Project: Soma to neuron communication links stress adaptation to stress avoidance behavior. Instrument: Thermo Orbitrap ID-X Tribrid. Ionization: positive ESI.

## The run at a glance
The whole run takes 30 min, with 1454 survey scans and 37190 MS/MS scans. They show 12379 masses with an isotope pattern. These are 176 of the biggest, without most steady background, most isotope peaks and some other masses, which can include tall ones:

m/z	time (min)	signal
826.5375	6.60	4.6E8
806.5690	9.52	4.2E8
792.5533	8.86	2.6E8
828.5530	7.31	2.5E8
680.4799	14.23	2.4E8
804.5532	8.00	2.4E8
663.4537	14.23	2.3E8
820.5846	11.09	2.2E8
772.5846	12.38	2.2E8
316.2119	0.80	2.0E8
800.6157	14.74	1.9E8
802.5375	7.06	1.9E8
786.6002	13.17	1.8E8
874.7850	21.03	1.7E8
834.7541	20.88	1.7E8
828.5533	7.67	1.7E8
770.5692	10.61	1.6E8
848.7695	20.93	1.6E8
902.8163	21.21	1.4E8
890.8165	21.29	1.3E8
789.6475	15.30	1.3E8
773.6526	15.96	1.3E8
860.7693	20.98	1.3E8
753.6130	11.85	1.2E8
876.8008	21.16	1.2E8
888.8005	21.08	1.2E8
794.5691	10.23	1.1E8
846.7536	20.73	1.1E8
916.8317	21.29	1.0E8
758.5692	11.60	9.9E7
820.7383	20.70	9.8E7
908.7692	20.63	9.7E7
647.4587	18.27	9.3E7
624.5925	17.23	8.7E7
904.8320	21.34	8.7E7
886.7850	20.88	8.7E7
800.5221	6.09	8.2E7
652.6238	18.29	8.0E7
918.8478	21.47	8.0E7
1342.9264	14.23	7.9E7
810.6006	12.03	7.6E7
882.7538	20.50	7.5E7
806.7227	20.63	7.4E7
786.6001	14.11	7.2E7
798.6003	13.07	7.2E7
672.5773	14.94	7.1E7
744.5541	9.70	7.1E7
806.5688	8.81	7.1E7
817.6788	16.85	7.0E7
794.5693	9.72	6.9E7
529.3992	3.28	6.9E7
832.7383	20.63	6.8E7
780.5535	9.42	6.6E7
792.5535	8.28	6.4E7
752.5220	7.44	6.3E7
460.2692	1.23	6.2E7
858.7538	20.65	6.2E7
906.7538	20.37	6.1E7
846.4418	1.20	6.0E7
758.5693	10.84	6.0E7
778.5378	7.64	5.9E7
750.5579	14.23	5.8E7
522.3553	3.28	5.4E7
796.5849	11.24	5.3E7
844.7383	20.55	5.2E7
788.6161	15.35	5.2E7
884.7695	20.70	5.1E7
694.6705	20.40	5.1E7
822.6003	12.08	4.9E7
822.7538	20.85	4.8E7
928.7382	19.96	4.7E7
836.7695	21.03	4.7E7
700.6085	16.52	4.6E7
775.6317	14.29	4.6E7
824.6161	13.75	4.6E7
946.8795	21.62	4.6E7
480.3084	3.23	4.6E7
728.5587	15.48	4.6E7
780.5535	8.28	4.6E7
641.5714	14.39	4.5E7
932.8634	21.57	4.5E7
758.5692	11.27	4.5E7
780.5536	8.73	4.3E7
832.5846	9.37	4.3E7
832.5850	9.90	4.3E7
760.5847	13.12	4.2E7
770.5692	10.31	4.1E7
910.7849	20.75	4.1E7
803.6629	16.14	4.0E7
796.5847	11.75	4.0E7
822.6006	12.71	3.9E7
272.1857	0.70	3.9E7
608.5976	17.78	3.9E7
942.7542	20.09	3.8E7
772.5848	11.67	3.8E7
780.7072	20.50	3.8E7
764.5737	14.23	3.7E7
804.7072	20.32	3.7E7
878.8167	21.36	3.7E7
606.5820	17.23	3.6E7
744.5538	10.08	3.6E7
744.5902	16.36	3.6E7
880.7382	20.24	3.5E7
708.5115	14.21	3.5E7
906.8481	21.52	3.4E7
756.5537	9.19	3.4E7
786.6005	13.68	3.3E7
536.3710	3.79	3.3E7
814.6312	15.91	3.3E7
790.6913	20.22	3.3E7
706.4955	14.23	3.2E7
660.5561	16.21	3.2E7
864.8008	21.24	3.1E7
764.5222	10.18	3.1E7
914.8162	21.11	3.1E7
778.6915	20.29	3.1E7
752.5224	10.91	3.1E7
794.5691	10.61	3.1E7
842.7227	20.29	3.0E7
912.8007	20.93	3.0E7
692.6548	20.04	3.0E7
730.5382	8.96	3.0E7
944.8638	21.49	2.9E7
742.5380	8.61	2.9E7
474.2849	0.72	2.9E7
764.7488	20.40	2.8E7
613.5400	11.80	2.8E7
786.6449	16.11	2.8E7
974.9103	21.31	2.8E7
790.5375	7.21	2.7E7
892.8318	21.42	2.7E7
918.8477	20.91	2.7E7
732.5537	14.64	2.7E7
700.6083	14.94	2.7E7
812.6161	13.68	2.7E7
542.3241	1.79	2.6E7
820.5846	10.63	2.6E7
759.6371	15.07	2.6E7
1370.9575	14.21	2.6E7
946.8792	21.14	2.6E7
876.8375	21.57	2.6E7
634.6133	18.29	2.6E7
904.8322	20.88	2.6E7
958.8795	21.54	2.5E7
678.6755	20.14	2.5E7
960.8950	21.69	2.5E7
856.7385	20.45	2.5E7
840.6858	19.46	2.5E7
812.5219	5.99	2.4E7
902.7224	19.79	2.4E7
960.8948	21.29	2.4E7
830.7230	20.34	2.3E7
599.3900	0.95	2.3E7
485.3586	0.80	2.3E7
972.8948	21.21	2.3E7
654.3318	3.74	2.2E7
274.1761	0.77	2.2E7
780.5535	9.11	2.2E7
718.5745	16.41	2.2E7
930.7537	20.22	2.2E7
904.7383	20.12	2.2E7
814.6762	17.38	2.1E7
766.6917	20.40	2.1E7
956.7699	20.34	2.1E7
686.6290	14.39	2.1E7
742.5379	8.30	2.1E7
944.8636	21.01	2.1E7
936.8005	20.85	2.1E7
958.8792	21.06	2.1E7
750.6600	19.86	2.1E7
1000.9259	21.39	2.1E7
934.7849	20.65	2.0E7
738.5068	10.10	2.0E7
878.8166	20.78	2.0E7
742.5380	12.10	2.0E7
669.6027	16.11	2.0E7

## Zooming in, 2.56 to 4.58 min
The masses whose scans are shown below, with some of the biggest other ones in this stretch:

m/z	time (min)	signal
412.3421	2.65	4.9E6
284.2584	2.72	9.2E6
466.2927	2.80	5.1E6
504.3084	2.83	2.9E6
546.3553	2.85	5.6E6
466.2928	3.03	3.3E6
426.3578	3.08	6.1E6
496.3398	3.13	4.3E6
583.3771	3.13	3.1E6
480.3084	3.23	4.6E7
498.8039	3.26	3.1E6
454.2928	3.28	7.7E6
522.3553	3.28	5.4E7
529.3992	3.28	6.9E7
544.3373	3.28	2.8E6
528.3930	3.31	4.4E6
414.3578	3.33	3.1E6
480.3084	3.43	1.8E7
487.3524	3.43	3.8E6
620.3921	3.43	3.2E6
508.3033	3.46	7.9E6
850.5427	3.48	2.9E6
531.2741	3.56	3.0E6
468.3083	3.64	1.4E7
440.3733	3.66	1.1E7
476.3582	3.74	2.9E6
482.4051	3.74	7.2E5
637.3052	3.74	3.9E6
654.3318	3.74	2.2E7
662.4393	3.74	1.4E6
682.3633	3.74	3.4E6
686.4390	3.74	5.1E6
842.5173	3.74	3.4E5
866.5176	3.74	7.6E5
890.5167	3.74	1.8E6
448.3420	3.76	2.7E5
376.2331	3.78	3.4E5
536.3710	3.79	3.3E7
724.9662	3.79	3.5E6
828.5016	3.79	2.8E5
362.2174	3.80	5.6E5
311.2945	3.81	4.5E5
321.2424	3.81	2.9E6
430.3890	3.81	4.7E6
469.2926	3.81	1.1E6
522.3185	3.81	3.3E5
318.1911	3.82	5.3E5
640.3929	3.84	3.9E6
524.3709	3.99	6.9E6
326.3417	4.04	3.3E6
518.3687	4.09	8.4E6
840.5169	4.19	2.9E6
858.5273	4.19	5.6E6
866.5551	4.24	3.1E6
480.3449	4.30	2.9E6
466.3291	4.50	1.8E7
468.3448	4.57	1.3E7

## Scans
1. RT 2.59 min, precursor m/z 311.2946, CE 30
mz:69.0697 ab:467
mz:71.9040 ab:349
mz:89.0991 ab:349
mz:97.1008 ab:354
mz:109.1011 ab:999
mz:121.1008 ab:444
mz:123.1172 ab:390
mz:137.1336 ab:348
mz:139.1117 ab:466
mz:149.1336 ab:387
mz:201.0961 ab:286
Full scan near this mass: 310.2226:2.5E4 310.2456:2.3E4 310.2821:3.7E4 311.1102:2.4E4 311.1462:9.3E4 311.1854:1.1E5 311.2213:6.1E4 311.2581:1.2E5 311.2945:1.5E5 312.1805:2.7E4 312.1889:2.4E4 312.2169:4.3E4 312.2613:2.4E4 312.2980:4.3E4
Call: Composition C20H39O2+; not identified further. Possibly formed in the source.
Annotated peaks:
- 139.1117 = C9H15O+ loss of C11H24O
- 123.1172 = C9H15+ loss of C11H24O2
- 121.1008 = C9H13+
- 109.1011 = C8H13+
- 97.1008 = C7H13+
- 69.0697 = C5H9+

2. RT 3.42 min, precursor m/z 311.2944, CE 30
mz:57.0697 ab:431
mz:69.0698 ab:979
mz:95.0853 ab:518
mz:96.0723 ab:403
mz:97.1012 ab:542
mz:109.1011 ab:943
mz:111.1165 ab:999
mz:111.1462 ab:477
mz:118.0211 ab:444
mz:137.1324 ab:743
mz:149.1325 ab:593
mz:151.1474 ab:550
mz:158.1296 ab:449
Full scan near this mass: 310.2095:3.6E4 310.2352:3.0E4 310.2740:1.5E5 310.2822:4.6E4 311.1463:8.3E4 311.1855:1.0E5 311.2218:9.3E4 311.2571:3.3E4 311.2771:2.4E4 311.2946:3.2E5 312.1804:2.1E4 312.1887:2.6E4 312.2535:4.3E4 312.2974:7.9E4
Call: Composition C20H39O2+; not identified further.
Annotated peaks:
- 151.1474 = C11H19+ loss of C9H20O2
- 149.1325 = C11H17+
- 137.1324 = C10H17+ loss of C10H22O2
- 111.1165 = C8H15+
- 109.1011 = C8H13+
- 97.1012 = C7H13+
- 95.0853 = C7H11+
- 69.0698 = C5H9+
- 57.0697 = C4H9+

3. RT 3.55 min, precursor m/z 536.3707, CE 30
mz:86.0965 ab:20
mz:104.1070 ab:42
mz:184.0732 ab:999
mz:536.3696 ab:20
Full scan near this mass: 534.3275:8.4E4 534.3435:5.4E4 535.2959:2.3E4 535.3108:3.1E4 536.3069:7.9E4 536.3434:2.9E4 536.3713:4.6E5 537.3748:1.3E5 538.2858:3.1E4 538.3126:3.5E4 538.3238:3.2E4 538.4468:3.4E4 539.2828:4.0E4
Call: Level 3: LPC 19:1 | C27H54NO7P | [M+H]+.
Annotated peaks:
- 536.3696 = precursor
- 184.0732 = C5H15NO4P+
- 104.1070 = C5H14NO+

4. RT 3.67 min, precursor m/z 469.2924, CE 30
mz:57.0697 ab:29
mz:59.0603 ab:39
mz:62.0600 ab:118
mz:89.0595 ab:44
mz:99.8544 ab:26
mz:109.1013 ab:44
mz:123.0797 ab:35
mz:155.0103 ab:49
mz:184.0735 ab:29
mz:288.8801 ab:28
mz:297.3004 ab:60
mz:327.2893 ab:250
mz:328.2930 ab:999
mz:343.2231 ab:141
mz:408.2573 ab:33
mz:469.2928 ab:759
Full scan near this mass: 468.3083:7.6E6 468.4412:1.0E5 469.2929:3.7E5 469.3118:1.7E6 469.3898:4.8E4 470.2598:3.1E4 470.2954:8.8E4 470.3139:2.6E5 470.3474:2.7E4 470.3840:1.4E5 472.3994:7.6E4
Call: Tentative composition C27H42NaO5+. This ion alone may not settle the call. The spectrum may be mixed.

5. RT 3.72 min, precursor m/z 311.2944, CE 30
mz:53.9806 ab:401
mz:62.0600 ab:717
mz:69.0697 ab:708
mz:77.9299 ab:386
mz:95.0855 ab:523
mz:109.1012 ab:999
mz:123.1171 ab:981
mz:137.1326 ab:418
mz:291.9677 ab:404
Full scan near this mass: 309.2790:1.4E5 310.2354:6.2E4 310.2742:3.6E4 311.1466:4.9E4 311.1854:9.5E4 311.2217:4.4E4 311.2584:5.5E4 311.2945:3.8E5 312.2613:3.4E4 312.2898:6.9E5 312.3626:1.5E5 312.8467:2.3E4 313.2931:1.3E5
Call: Tentative composition C20H39O2+.
Annotated peaks:
- 137.1326 = C10H17+ loss of C10H22O2
- 123.1171 = C9H15+ loss of C11H24O2
- 109.1012 = C8H13+
- 95.0855 = C7H11+
- 69.0697 = C5H9+

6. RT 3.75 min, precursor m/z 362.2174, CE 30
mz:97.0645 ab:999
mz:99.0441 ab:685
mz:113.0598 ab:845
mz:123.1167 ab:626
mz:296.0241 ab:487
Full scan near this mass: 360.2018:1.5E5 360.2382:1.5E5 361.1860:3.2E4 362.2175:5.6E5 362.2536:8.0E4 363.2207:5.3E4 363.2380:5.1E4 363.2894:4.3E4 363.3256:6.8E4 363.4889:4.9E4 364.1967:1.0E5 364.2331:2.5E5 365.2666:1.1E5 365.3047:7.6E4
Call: Tentative composition C17H32NO7+. This scan alone may not settle the call.
Annotated peaks:
- 123.1167 = C9H15+
- 113.0598 = C6H9O2+
- 99.0441 = C5H7O2+
- 97.0645 = C6H9O+
Ranked candidates for C17H28O7 [M+NH4]+:
- [6-oxo-6-(2-prop-2-enoyloxyethoxy)hexyl] 6-hydroxyhexanoate, C=CC(=O)OCCOC(=O)CCCCCOC(=O)CCCCCO 0.25
- not listed 0.75

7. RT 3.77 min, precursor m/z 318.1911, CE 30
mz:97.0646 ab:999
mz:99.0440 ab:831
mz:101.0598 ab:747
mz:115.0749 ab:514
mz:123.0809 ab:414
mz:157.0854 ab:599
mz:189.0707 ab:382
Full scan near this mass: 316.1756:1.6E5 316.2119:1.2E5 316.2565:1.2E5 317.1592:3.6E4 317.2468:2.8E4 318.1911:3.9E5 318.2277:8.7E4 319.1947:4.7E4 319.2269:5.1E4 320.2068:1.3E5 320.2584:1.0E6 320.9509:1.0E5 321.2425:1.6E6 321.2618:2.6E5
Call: Likely formula C15H24O6 ([M+NH4]+, ion C15H28NO6+).
Annotated peaks:
- 157.0854 = C8H13O3+ loss of C7H15NO3
- 123.0809 = C8H11O+ loss of C7H17NO5
- 115.0749 = C6H11O2+
- 101.0598 = C5H9O2+
- 99.0440 = C5H7O2+
- 97.0646 = C6H9O+

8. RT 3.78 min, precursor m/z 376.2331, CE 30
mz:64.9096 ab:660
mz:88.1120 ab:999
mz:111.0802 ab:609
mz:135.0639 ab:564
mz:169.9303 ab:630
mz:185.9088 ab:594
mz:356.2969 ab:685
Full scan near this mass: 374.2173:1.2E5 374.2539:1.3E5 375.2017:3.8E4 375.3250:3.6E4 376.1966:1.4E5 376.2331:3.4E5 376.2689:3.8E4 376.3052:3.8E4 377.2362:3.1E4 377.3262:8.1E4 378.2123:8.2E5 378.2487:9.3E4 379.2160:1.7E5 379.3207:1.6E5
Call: Tentative composition C18H34NO7+. This scan alone may not settle the call. Some main peaks are unassigned, so the spectrum may be mixed.

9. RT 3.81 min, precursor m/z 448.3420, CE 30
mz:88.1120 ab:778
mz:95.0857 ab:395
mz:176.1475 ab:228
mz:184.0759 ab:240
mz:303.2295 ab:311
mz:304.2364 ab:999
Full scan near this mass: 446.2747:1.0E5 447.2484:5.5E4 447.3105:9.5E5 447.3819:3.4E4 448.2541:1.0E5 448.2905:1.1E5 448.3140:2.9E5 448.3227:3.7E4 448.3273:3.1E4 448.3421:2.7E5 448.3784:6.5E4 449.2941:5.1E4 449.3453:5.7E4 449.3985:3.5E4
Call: By mass alone: 95.0857 C7H11+, 88.1120 C5H14N+. Formula: undetermined. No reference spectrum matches. The spectrum may be mixed.

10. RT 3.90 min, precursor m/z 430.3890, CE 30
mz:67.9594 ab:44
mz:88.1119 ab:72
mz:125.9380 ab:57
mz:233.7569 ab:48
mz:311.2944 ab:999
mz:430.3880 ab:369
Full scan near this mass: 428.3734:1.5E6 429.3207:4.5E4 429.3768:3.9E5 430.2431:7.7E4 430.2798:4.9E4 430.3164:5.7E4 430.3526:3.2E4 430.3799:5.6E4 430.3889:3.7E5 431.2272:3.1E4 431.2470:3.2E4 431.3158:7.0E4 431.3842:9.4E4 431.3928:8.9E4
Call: Tentative composition C25H52NO4+.
Annotated peaks:
- 430.3880 = precursor
- 311.2944 = C20H39O2+ loss of C5H13NO2
- 88.1119 = C5H14N+

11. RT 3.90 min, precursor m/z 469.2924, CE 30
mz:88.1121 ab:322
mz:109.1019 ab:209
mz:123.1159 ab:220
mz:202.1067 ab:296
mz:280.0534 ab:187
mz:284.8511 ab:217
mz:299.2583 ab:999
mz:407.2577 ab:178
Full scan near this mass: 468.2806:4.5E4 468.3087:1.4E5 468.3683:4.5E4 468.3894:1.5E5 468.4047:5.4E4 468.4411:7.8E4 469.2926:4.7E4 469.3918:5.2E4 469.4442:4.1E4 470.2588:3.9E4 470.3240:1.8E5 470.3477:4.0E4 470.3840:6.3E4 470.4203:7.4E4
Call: Tentative composition C27H42NaO5+. This ion alone may not settle the call. The spectrum may be mixed.
Annotated peaks:
- 299.2583 = C18H35O3+ loss of C9H7NaO2
- 123.1159 = C9H15+
- 109.1019 = C8H13+

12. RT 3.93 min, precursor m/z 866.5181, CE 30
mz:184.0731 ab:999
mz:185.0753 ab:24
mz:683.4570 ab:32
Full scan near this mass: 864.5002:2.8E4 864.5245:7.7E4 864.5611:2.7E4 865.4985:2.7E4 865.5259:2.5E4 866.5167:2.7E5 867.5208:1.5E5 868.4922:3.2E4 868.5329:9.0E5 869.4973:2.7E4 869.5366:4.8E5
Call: Tentative composition C46H77NO12P+.
Annotated peaks:
- 184.0731 = C5H15NO4P+
Ranked candidates for C46H76NO12P [M+H]+:
- CCC=CCC(O)C=CC=CC=CC=CC(O)C(O)CCCC(=O)OCC(COP(=O)([O-])OCC[N+](C)(C)C)OC(=O)CCCCCCCCc1oc(CCC)c(C)c1C 0.22
- CCC=CCC(O)C=CC=CC=CC=CC(O)C(O)CCCC(=O)OC(COC(=O)CCCCCCCCc1oc(CCC)c(C)c1C)COP(=O)([O-])OCC[N+](C)(C)C 0.20
- not listed 0.58

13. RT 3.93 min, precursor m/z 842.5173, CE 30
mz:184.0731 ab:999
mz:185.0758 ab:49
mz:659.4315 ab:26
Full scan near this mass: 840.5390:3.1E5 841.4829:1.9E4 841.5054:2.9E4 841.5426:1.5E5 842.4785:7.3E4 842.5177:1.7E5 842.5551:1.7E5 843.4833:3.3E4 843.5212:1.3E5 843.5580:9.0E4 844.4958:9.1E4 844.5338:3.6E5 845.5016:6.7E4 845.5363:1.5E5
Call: Tentative composition C44H77NO12P+. The spectrum may be mixed.
Annotated peaks:
- 184.0731 = C5H15NO4P+
Ranked candidates for C44H76NO12P [M+H]+:
- CCCCCC(O)C=CC1C(O)CC(O)C1CC=CCC(=O)OCC(COP(=O)([O-])OCC[N+](C)(C)C)OC(=O)CCCCCCCCc1oc(CCC)c(C)c1C 0.13
- CCCCCC(O)C=CC1C(O)CC(O)C1CC=CCC(=O)OC(COC(=O)CCCCCCCCc1oc(CCC)c(C)c1C)COP(=O)([O-])OCC[N+](C)(C)C 0.11
- not listed 0.76

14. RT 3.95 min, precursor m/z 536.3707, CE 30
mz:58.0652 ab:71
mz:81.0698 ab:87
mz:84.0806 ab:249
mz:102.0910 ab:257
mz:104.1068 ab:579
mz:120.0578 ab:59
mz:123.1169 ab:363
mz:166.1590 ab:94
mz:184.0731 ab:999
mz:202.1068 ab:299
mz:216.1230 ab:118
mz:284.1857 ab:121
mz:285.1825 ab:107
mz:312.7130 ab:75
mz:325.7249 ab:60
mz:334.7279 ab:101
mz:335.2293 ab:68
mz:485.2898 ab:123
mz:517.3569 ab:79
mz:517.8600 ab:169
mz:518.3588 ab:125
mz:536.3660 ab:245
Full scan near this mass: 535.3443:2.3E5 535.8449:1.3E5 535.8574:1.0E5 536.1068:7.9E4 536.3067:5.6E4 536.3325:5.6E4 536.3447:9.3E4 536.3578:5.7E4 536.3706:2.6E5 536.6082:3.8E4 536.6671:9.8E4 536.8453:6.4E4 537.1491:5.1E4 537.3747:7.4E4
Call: Tentative composition C27H55NO7P+. Likely class: Glycerophospholipids. The spectrum may be mixed.
Annotated peaks:
- 536.3660 = precursor
- 518.3588 = C27H53NO6P+ loss of H2O
- 285.1825 = C12H30O5P+
- 284.1857 = C15H26NO4+
- 216.1230 = C10H18NO4+
- 202.1068 = C9H16NO4+
- 184.0731 = C5H15NO4P+
- 166.1590 = C11H20N+
- 123.1169 = C9H15+
- 104.1068 = C5H14NO+
- 102.0910 = C5H12NO+
- 84.0806 = C5H10N+
- 81.0698 = C6H9+
- 58.0652 = C3H8N+

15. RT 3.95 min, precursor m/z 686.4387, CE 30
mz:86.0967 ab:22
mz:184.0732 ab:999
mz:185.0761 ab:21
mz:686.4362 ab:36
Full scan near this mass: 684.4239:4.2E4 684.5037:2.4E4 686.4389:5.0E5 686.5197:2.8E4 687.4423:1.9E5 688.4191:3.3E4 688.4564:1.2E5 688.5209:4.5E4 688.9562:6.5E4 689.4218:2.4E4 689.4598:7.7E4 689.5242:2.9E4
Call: Likely the lipid PS O-30:4 (C36H64NO9P, [M+H]+).
Annotated peaks:
- 686.4362 = precursor
- 184.0732 = C5H15NO4P+

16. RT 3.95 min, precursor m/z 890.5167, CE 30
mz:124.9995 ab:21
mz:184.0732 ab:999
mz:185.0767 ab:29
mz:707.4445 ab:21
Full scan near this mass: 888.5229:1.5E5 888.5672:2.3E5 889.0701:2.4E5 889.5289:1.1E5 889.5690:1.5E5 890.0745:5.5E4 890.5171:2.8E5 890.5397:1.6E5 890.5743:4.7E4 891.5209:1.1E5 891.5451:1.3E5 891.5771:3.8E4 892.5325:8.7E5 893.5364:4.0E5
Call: Tentative composition C46H78NNaO12P+. This ion alone may not settle the call.

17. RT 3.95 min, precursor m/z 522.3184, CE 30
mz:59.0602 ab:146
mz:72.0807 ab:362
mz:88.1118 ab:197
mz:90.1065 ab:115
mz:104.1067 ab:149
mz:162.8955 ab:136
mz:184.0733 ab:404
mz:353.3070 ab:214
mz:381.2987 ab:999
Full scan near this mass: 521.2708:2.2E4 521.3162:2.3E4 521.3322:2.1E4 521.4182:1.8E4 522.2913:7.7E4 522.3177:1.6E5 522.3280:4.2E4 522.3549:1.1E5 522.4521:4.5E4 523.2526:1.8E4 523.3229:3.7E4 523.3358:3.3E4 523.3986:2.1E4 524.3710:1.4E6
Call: Tentative composition C25H49NO8P+. The spectrum may be mixed.
Annotated peaks:
- 381.2987 = C23H41O4+ loss of C2H8NO4P
- 184.0733 = C5H15NO4P+
- 104.1067 = C5H14NO+
- 88.1118 = C5H14N+
- 72.0807 = C4H10N+

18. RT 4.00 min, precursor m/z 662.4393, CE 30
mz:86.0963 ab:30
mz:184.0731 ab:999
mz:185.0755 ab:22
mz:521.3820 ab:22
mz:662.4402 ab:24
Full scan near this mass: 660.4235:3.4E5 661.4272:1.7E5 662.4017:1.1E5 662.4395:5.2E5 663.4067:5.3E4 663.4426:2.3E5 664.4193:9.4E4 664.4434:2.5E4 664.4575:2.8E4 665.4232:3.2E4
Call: Likely the lipid PS O-28:2 (C34H64NO9P, [M+H]+).
Annotated peaks:
- 662.4402 = precursor
- 184.0731 = C5H15NO4P+

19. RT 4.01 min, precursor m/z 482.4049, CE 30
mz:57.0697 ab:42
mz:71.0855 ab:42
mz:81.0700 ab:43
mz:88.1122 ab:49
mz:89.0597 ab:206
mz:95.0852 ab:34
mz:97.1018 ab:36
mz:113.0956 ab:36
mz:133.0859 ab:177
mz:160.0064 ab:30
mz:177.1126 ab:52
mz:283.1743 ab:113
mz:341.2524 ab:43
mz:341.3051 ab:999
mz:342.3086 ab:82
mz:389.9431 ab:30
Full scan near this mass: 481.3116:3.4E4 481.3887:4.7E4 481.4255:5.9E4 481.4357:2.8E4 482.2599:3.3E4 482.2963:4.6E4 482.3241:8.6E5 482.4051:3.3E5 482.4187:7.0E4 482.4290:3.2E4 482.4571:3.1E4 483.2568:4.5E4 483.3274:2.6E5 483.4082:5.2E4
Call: Likely formula C25H52O7 ([M+NH4]+, ion C25H56NO7+). Some main peaks are unassigned, so the spectrum may be mixed. The spectrum may be mixed.

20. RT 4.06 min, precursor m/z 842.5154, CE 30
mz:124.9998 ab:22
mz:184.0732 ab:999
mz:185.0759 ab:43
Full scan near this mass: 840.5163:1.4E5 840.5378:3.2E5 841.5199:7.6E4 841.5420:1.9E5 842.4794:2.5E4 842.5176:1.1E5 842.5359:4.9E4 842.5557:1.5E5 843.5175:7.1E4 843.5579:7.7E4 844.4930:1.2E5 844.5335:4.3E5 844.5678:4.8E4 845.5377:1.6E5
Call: Tentative composition C44H77NO12P+. The spectrum may be mixed.
Annotated peaks:
- 184.0732 = C5H15NO4P+
Ranked candidates for C44H76NO12P [M+H]+:
- CCCCCC(O)C=CC1C(O)CC(O)C1CC=CCC(=O)OCC(COP(=O)([O-])OCC[N+](C)(C)C)OC(=O)CCCCCCCCc1oc(CCC)c(C)c1C 0.13
- CCCCCC(O)C=CC1C(O)CC(O)C1CC=CCC(=O)OC(COC(=O)CCCCCCCCc1oc(CCC)c(C)c1C)COP(=O)([O-])OCC[N+](C)(C)C 0.11
- not listed 0.76

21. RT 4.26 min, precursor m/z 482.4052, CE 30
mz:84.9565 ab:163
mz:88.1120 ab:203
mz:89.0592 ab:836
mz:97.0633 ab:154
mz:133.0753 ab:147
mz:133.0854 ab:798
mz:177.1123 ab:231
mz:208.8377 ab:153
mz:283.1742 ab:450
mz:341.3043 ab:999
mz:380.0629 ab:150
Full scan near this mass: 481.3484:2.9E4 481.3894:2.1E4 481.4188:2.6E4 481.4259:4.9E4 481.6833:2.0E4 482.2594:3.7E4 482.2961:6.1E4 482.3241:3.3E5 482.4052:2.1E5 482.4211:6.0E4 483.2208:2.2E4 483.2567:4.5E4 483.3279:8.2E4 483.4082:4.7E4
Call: Tentative composition C25H56NO7+. The spectrum may be mixed.
Annotated peaks:
- 283.1742 = C12H27O7+ loss of C13H29N

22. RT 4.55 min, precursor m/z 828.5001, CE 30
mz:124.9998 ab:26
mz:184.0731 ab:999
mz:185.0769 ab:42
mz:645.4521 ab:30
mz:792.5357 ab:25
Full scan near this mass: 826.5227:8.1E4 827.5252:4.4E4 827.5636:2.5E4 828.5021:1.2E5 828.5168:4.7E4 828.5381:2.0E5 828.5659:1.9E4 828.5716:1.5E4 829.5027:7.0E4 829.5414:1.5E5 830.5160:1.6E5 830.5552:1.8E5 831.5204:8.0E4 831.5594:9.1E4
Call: Tentative composition C41H76NNaO12P+. This ion alone may not settle the call. The spectrum may be mixed.

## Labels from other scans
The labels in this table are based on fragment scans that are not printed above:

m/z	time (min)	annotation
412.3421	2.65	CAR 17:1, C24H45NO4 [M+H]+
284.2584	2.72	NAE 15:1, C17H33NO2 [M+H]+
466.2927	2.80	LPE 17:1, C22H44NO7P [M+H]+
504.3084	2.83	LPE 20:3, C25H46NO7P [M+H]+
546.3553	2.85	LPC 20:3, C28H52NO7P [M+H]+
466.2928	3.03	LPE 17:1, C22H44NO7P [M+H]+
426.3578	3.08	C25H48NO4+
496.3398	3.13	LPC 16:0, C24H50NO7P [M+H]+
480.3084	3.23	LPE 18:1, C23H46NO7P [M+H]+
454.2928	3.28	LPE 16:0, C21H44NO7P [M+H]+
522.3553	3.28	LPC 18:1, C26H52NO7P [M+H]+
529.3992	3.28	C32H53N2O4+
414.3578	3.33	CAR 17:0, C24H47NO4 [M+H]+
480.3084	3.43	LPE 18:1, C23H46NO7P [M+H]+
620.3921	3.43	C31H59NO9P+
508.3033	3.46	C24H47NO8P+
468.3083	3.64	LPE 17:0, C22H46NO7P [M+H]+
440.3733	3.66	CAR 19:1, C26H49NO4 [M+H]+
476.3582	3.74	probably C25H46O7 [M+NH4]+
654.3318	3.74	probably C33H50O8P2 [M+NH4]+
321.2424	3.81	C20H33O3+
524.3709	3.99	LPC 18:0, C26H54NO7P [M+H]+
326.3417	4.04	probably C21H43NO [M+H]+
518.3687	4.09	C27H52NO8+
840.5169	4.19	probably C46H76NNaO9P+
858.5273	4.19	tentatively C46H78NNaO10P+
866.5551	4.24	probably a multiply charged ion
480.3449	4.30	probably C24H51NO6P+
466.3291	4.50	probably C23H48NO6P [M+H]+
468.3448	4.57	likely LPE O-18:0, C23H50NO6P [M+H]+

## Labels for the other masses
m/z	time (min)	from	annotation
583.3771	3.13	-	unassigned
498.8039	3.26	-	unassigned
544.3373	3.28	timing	probably [M+Na]+ of the molecule that gives 522.3553 (LPC 18:1)
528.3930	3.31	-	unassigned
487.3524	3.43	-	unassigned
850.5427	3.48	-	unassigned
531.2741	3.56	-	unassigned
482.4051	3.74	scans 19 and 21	probably C25H52O7 [M+NH4]+ (the spectrum may be mixed)
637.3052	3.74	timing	probably [M+H]+ of the molecule that gives 654.3318 (C33H50O8P2)
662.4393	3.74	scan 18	likely PS O-28:2, C34H64NO9P [M+H]+
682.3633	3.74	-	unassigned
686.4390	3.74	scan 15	likely PS O-30:4, C36H64NO9P [M+H]+
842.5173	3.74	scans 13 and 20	tentatively C44H77NO12P+ (the spectrum may be mixed)
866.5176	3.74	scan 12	tentatively C46H77NO12P+
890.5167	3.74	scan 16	tentatively C46H78NNaO12P+
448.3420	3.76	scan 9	unassigned
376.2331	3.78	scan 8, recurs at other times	tentatively C18H34NO7+ (the spectrum may be mixed) (perhaps background, or a peak's tail)
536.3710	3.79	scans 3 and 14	LPC 19:1, C27H54NO7P [M+H]+
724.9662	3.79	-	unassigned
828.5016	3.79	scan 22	tentatively C41H76NNaO12P+ (the spectrum may be mixed)
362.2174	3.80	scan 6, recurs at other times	tentatively C17H32NO7+ (perhaps background, or a peak's tail)
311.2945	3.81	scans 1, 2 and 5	C20H39O2+
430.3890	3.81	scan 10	tentatively C25H52NO4+
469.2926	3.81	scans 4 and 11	tentatively C27H42NaO5+ (the spectrum may be mixed)
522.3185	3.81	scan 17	tentatively C25H49NO8P+ (the spectrum may be mixed)
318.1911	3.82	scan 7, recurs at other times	probably C15H24O6 [M+NH4]+ (perhaps background, or a peak's tail)
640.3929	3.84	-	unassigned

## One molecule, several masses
- At 3.28 min, 2 masses probably come from one molecule, LPC 18:1 (C26H52NO7P): 522.3553 [M+H]+ and 544.3373 [M+Na]+.
- At 3.74 min, 2 masses probably come from one molecule, C33H50O8P2: 654.3318 [M+NH4]+ and 637.3052 [M+H]+.